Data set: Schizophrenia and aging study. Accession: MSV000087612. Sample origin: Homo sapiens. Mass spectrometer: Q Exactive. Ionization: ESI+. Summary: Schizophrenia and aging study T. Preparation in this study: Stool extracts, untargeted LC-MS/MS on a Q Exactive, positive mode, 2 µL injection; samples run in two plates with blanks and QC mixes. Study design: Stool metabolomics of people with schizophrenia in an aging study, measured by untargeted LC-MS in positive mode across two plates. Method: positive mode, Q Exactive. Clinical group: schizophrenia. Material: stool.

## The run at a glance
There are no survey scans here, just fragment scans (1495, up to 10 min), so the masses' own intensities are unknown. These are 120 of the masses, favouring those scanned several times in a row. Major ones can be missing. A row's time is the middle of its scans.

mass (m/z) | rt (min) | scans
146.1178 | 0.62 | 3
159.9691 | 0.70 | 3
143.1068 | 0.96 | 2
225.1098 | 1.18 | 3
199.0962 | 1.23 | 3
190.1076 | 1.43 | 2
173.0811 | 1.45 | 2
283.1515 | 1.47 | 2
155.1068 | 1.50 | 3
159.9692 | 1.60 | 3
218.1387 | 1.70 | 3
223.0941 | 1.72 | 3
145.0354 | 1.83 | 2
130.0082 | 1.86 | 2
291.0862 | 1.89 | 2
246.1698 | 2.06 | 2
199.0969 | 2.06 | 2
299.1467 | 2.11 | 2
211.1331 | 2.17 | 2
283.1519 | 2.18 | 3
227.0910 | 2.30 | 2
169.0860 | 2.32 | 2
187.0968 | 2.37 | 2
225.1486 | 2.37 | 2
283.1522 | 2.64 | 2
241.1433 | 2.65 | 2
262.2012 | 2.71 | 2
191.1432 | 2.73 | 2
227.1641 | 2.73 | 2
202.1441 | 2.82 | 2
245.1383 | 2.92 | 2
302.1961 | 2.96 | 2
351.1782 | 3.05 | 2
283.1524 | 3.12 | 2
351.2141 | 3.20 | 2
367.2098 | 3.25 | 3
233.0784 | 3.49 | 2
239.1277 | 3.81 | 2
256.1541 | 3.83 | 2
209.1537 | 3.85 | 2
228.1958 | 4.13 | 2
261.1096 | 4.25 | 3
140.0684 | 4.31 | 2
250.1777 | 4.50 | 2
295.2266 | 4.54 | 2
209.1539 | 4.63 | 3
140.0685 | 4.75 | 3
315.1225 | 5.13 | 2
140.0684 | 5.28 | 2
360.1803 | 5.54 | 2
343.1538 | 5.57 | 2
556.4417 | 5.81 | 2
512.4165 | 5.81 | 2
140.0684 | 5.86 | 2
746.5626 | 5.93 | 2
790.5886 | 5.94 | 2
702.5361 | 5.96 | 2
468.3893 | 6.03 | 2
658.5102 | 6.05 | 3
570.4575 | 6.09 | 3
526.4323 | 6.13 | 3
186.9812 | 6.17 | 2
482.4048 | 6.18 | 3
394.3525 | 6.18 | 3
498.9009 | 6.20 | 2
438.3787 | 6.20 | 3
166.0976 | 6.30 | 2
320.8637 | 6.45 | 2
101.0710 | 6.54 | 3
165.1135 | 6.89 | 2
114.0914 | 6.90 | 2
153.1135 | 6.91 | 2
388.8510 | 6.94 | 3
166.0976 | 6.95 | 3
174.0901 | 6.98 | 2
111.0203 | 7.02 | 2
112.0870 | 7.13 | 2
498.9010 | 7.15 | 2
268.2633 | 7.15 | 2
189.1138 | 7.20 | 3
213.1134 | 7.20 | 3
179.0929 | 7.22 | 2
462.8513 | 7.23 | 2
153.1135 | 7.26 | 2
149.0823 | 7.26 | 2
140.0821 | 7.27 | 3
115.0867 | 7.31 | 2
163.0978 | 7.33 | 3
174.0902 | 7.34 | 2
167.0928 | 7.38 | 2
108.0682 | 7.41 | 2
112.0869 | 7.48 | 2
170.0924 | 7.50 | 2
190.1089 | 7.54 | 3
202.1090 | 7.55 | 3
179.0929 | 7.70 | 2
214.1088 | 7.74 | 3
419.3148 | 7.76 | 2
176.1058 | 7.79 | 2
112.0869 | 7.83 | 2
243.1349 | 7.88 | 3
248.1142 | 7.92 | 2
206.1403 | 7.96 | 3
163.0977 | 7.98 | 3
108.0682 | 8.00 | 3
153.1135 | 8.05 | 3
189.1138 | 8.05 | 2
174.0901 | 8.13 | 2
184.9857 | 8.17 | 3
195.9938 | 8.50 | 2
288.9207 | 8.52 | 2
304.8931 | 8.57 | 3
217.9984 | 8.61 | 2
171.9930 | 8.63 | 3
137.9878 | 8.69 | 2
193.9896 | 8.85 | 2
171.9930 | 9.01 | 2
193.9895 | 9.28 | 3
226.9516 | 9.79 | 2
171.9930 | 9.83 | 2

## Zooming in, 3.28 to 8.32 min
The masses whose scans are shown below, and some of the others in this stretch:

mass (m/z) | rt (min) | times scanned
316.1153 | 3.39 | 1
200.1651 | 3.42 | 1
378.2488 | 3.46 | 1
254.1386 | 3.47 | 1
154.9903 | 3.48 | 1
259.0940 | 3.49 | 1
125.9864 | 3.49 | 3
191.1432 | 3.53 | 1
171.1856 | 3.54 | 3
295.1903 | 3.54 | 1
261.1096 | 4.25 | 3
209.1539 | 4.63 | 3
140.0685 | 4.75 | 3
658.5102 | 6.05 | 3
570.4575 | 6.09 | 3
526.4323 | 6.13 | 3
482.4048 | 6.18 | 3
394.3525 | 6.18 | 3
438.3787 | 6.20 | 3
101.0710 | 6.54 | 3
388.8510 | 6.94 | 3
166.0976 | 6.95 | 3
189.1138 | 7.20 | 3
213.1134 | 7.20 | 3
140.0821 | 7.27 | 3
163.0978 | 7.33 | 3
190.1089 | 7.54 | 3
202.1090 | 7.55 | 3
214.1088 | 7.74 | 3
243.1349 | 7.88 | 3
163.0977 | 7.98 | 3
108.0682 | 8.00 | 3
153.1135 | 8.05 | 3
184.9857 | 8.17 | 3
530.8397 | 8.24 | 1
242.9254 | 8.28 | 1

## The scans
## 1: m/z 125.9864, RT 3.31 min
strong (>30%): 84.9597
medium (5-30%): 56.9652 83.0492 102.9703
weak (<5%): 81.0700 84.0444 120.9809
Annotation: Reads as calcium adduct ion (CaC3H4NO2+).

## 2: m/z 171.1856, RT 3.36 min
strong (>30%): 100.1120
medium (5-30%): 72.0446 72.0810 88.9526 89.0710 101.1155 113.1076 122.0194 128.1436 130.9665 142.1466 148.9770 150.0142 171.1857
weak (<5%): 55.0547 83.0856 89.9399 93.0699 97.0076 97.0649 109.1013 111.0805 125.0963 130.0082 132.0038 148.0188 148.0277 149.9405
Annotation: Likely formula C10H22N2 ([M+H]+, ion C10H23N2+).
Chance of each structure for C10H22N2 [M+H]+: N,N,N',N'-tetraethylethene-1,2-diamine, CCN(C=CN(CC)CC)CC 0.17; none of these 0.83
Peak assignments: m/z 171.1857 C10H23N2+ (precursor); m/z 128.1436 C8H18N+ (C2H5N lost); m/z 113.1076 C6H13N2+ (C4H10 lost); m/z 100.1120 C6H14N+ (C4H9N lost); m/z 83.0856 C6H11+ (C4H12N2 lost); m/z 72.0810 C4H10N+ (C6H13N lost)

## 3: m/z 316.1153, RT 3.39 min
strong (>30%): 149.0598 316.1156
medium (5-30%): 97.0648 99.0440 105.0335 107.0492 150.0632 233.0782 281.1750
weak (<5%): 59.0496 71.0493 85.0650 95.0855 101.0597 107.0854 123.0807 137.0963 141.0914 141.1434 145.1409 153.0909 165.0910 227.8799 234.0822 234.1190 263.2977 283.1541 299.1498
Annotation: Tentative composition C15H19NNaO5+.
Peak assignments: m/z 316.1156 C15H19NNaO5+ (precursor); m/z 233.0782 C11H14NaO4+ (C4H5NO lost); m/z 165.0910 C10H13O2+; m/z 149.0598 C9H9O2+; m/z 141.0914 C8H13O2+; m/z 123.0807 C8H11O+; m/z 107.0492 C7H7O+; m/z 105.0335 C7H5O+; m/z 99.0440 C5H7O2+; m/z 97.0648 C6H9O+; m/z 71.0493 C4H7O+

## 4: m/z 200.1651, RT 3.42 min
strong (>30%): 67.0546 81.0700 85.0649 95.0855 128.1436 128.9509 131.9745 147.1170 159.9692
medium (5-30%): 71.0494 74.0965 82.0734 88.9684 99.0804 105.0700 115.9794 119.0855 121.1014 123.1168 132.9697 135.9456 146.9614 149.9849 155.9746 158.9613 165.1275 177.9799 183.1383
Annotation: Tentative composition C11H22NO2+. This scan alone may not settle the call.
Peak assignments: m/z 183.1383 C11H19O2+ (NH3 lost); m/z 165.1275 C11H17O+ (H2O + NH3 lost); m/z 147.1170 C11H15+ (2 H2O + NH3 lost); m/z 123.1168 C9H15+ (C2H7NO2 lost); m/z 121.1014 C9H13+; m/z 119.0855 C9H11+; m/z 105.0700 C8H9+; m/z 99.0804 C6H11O+; m/z 95.0855 C7H11+; m/z 85.0649 C5H9O+; m/z 81.0700 C6H9+; m/z 71.0494 C4H7O+; m/z 67.0546 C5H7+

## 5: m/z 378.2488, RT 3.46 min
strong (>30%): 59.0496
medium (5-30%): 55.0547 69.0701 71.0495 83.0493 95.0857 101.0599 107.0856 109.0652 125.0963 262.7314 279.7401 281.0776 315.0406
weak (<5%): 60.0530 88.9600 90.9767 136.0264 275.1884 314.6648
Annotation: Likely formula C18H32O7 ([M+NH4]+, ion C18H36NO7+).
Peak assignments: m/z 125.0963 C8H13O+; m/z 109.0652 C7H9O+; m/z 107.0856 C8H11+; m/z 101.0599 C5H9O2+; m/z 95.0857 C7H11+; m/z 83.0493 C5H7O+; m/z 71.0495 C4H7O+; m/z 69.0701 C5H9+; m/z 59.0496 C3H7O+; m/z 55.0547 C4H7+

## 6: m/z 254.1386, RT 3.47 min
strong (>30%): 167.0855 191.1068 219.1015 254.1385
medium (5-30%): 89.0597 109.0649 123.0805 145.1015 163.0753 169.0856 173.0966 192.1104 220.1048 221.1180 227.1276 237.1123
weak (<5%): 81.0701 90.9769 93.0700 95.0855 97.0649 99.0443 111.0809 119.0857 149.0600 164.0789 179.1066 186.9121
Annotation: [M+NH4]+ of C13H16O4, probably Ibuprofen carboxy acid, CC(Cc1ccc(C(C)C(=O)O)cc1)C(=O)O. Class: Phenylpropanoic acids.
Chance of each structure for C13H16O4 [M+NH4]+: Ibuprofen carboxy acid, CC(Cc1ccc(C(C)C(=O)O)cc1)C(=O)O 0.88; none of these 0.12
Peak assignments: m/z 254.1385 C13H20NO4+ (precursor); m/z 237.1123 C13H17O4+ (NH3 lost); m/z 227.1276 C12H19O4+ (HCN lost); m/z 219.1015 C13H15O3+ (H2O + NH3 lost); m/z 191.1068 C12H15O2+ (CH5NO2 lost); m/z 179.1066 C11H15O2+ (C2H5NO2 lost); m/z 173.0966 C12H13O+; m/z 169.0856 C9H13O3+ (C4H7NO lost); m/z 163.0753 C10H11O2+ (C3H9NO2 lost); m/z 149.0600 C9H9O2+; m/z 145.1015 C11H13+; m/z 123.0805 C8H11O+; m/z 111.0809 C7H11O+; m/z 109.0649 C7H9O+; m/z 97.0649 C6H9O+; m/z 93.0700 C7H9+; m/z 89.0597 C4H9O2+

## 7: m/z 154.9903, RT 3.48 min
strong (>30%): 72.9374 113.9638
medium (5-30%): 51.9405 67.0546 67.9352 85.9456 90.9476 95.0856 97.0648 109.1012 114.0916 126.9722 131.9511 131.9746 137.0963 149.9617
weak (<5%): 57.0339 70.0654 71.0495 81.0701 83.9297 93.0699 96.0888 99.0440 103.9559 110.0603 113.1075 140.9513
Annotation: Reads as iron adduct ion (FeC4H7N2O+).

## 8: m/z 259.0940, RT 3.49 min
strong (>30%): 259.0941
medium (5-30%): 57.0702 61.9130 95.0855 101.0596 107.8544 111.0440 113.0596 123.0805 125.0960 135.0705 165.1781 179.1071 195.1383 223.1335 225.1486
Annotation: Comes out with scan 6, and the two masses fit one molecule, C13H16O4, as [M+NH4]+ there and [M+Na]+ here. Going by this scan only: Tentatively Diethyl phenylmalonate, CCOC(=O)C(C(=O)OCC)c1ccccc1 (C13H16O4, [M+Na]+).
Peak assignments: m/z 259.0941 C13H16NaO4+ (precursor); m/z 179.1071 C11H15O2+ (C2HNaO2 lost); m/z 125.0960 C8H13O+; m/z 123.0805 C8H11O+; m/z 113.0596 C6H9O2+; m/z 111.0440 C6H7O2+; m/z 101.0596 C5H9O2+; m/z 95.0855 C7H11+; m/z 57.0702 C4H9+

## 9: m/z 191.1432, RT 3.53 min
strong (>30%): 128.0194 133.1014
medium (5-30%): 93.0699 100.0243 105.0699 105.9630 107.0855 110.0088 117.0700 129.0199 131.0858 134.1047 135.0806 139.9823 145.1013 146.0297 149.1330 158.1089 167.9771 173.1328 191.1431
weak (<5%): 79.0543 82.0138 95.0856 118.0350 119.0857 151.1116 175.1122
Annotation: The ion is C13H19O+.
Peak assignments: m/z 191.1431 C13H19O+ (precursor); m/z 175.1122 C12H15O+ (CH4 lost); m/z 173.1328 C13H17+ (H2O lost); m/z 151.1116 C10H15O+ (C3H4 lost); m/z 149.1330 C11H17+ (C2H2O lost); m/z 145.1013 C11H13+ (C2H6O lost); m/z 135.0806 C9H11O+ (C4H8 lost); m/z 133.1014 C10H13+ (C3H6O lost); m/z 131.0858 C10H11+ (C3H8O lost); m/z 119.0857 C9H11+ (C4H8O lost); m/z 117.0700 C9H9+ (C4H10O lost); m/z 107.0855 C8H11+ (C5H8O lost); m/z 105.0699 C8H9+ (C5H10O lost); m/z 95.0856 C7H11+ (C6H8O lost); m/z 93.0699 C7H9+ (C6H10O lost); m/z 79.0543 C6H7+

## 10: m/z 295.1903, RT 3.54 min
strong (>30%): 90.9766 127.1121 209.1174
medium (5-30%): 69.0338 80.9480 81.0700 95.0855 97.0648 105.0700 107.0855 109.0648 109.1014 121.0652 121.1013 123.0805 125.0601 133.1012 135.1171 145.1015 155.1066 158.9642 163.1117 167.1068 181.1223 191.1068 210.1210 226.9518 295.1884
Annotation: Likely formula C17H26O4 ([M+H]+, ion C17H27O4+).
Peak assignments: m/z 295.1884 C17H27O4+ (precursor); m/z 209.1174 C12H17O3+ (C5H10O lost); m/z 191.1068 C12H15O2+; m/z 181.1223 C11H17O2+; m/z 167.1068 C10H15O2+; m/z 163.1117 C11H15O+; m/z 155.1066 C9H15O2+; m/z 145.1015 C11H13+; m/z 135.1171 C10H15+; m/z 133.1012 C10H13+; m/z 127.1121 C8H15O+; m/z 125.0601 C7H9O2+; m/z 123.0805 C8H11O+; m/z 121.1013 C9H13+; m/z 121.0652 C8H9O+; m/z 109.1014 C8H13+; m/z 109.0648 C7H9O+; m/z 107.0855 C8H11+; m/z 105.0700 C8H9+; m/z 97.0648 C6H9O+; m/z 95.0855 C7H11+; m/z 81.0700 C6H9+; m/z 69.0338 C4H5O+

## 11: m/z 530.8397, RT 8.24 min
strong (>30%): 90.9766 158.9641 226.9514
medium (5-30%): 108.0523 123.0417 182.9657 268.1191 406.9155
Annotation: Reads as salt cluster ion (C5H9O12Cl2Na7K+).

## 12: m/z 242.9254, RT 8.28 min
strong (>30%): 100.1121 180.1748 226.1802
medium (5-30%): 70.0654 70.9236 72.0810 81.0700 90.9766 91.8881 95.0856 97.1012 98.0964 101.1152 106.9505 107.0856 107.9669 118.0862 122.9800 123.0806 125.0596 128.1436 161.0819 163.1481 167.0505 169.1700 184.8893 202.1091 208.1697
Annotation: No annotation.

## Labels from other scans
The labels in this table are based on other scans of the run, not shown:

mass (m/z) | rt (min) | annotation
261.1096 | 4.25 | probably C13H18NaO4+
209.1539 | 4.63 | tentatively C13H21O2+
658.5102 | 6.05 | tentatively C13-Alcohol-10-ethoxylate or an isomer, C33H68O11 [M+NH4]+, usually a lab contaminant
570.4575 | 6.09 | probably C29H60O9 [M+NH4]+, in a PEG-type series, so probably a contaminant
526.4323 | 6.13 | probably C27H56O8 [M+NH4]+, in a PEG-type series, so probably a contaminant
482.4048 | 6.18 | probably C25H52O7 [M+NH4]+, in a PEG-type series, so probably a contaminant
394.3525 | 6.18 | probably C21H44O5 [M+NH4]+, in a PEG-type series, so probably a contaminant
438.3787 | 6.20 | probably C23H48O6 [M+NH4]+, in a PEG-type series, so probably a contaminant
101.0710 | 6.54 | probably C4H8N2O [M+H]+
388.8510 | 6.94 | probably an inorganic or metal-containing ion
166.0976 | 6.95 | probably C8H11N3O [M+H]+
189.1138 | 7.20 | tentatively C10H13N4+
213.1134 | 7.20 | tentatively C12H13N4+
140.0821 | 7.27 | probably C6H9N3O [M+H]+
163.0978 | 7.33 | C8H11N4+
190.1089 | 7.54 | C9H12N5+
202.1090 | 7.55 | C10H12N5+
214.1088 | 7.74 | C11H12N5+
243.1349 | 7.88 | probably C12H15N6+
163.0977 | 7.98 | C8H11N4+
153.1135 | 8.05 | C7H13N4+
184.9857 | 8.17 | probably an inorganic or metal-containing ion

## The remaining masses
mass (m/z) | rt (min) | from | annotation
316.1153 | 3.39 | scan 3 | tentatively C15H19NNaO5+
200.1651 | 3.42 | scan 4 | tentatively C11H22NO2+
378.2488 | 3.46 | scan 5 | probably C18H32O7 [M+NH4]+
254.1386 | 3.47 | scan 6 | likely Ibuprofen carboxy acid, C13H16O4 [M+NH4]+
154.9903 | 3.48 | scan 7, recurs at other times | probably an iron adduct ion (perhaps background, or a peak's tail)
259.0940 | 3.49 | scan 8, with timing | tentatively Diethyl phenylmalonate, C13H16O4 [M+Na]+, though it may just be [M+Na]+ of the molecule that gives 254.1386 (likely Ibuprofen carboxy acid)
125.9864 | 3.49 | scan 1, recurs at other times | probably a calcium adduct ion (perhaps background, or a peak's tail)
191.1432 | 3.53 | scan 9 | C13H19O+
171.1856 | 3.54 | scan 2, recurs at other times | probably C10H22N2 [M+H]+ (perhaps background, or a peak's tail)
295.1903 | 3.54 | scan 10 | probably C17H26O4 [M+H]+
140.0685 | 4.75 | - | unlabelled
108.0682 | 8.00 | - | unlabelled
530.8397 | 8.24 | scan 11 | probably a salt cluster ion
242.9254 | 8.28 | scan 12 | unlabelled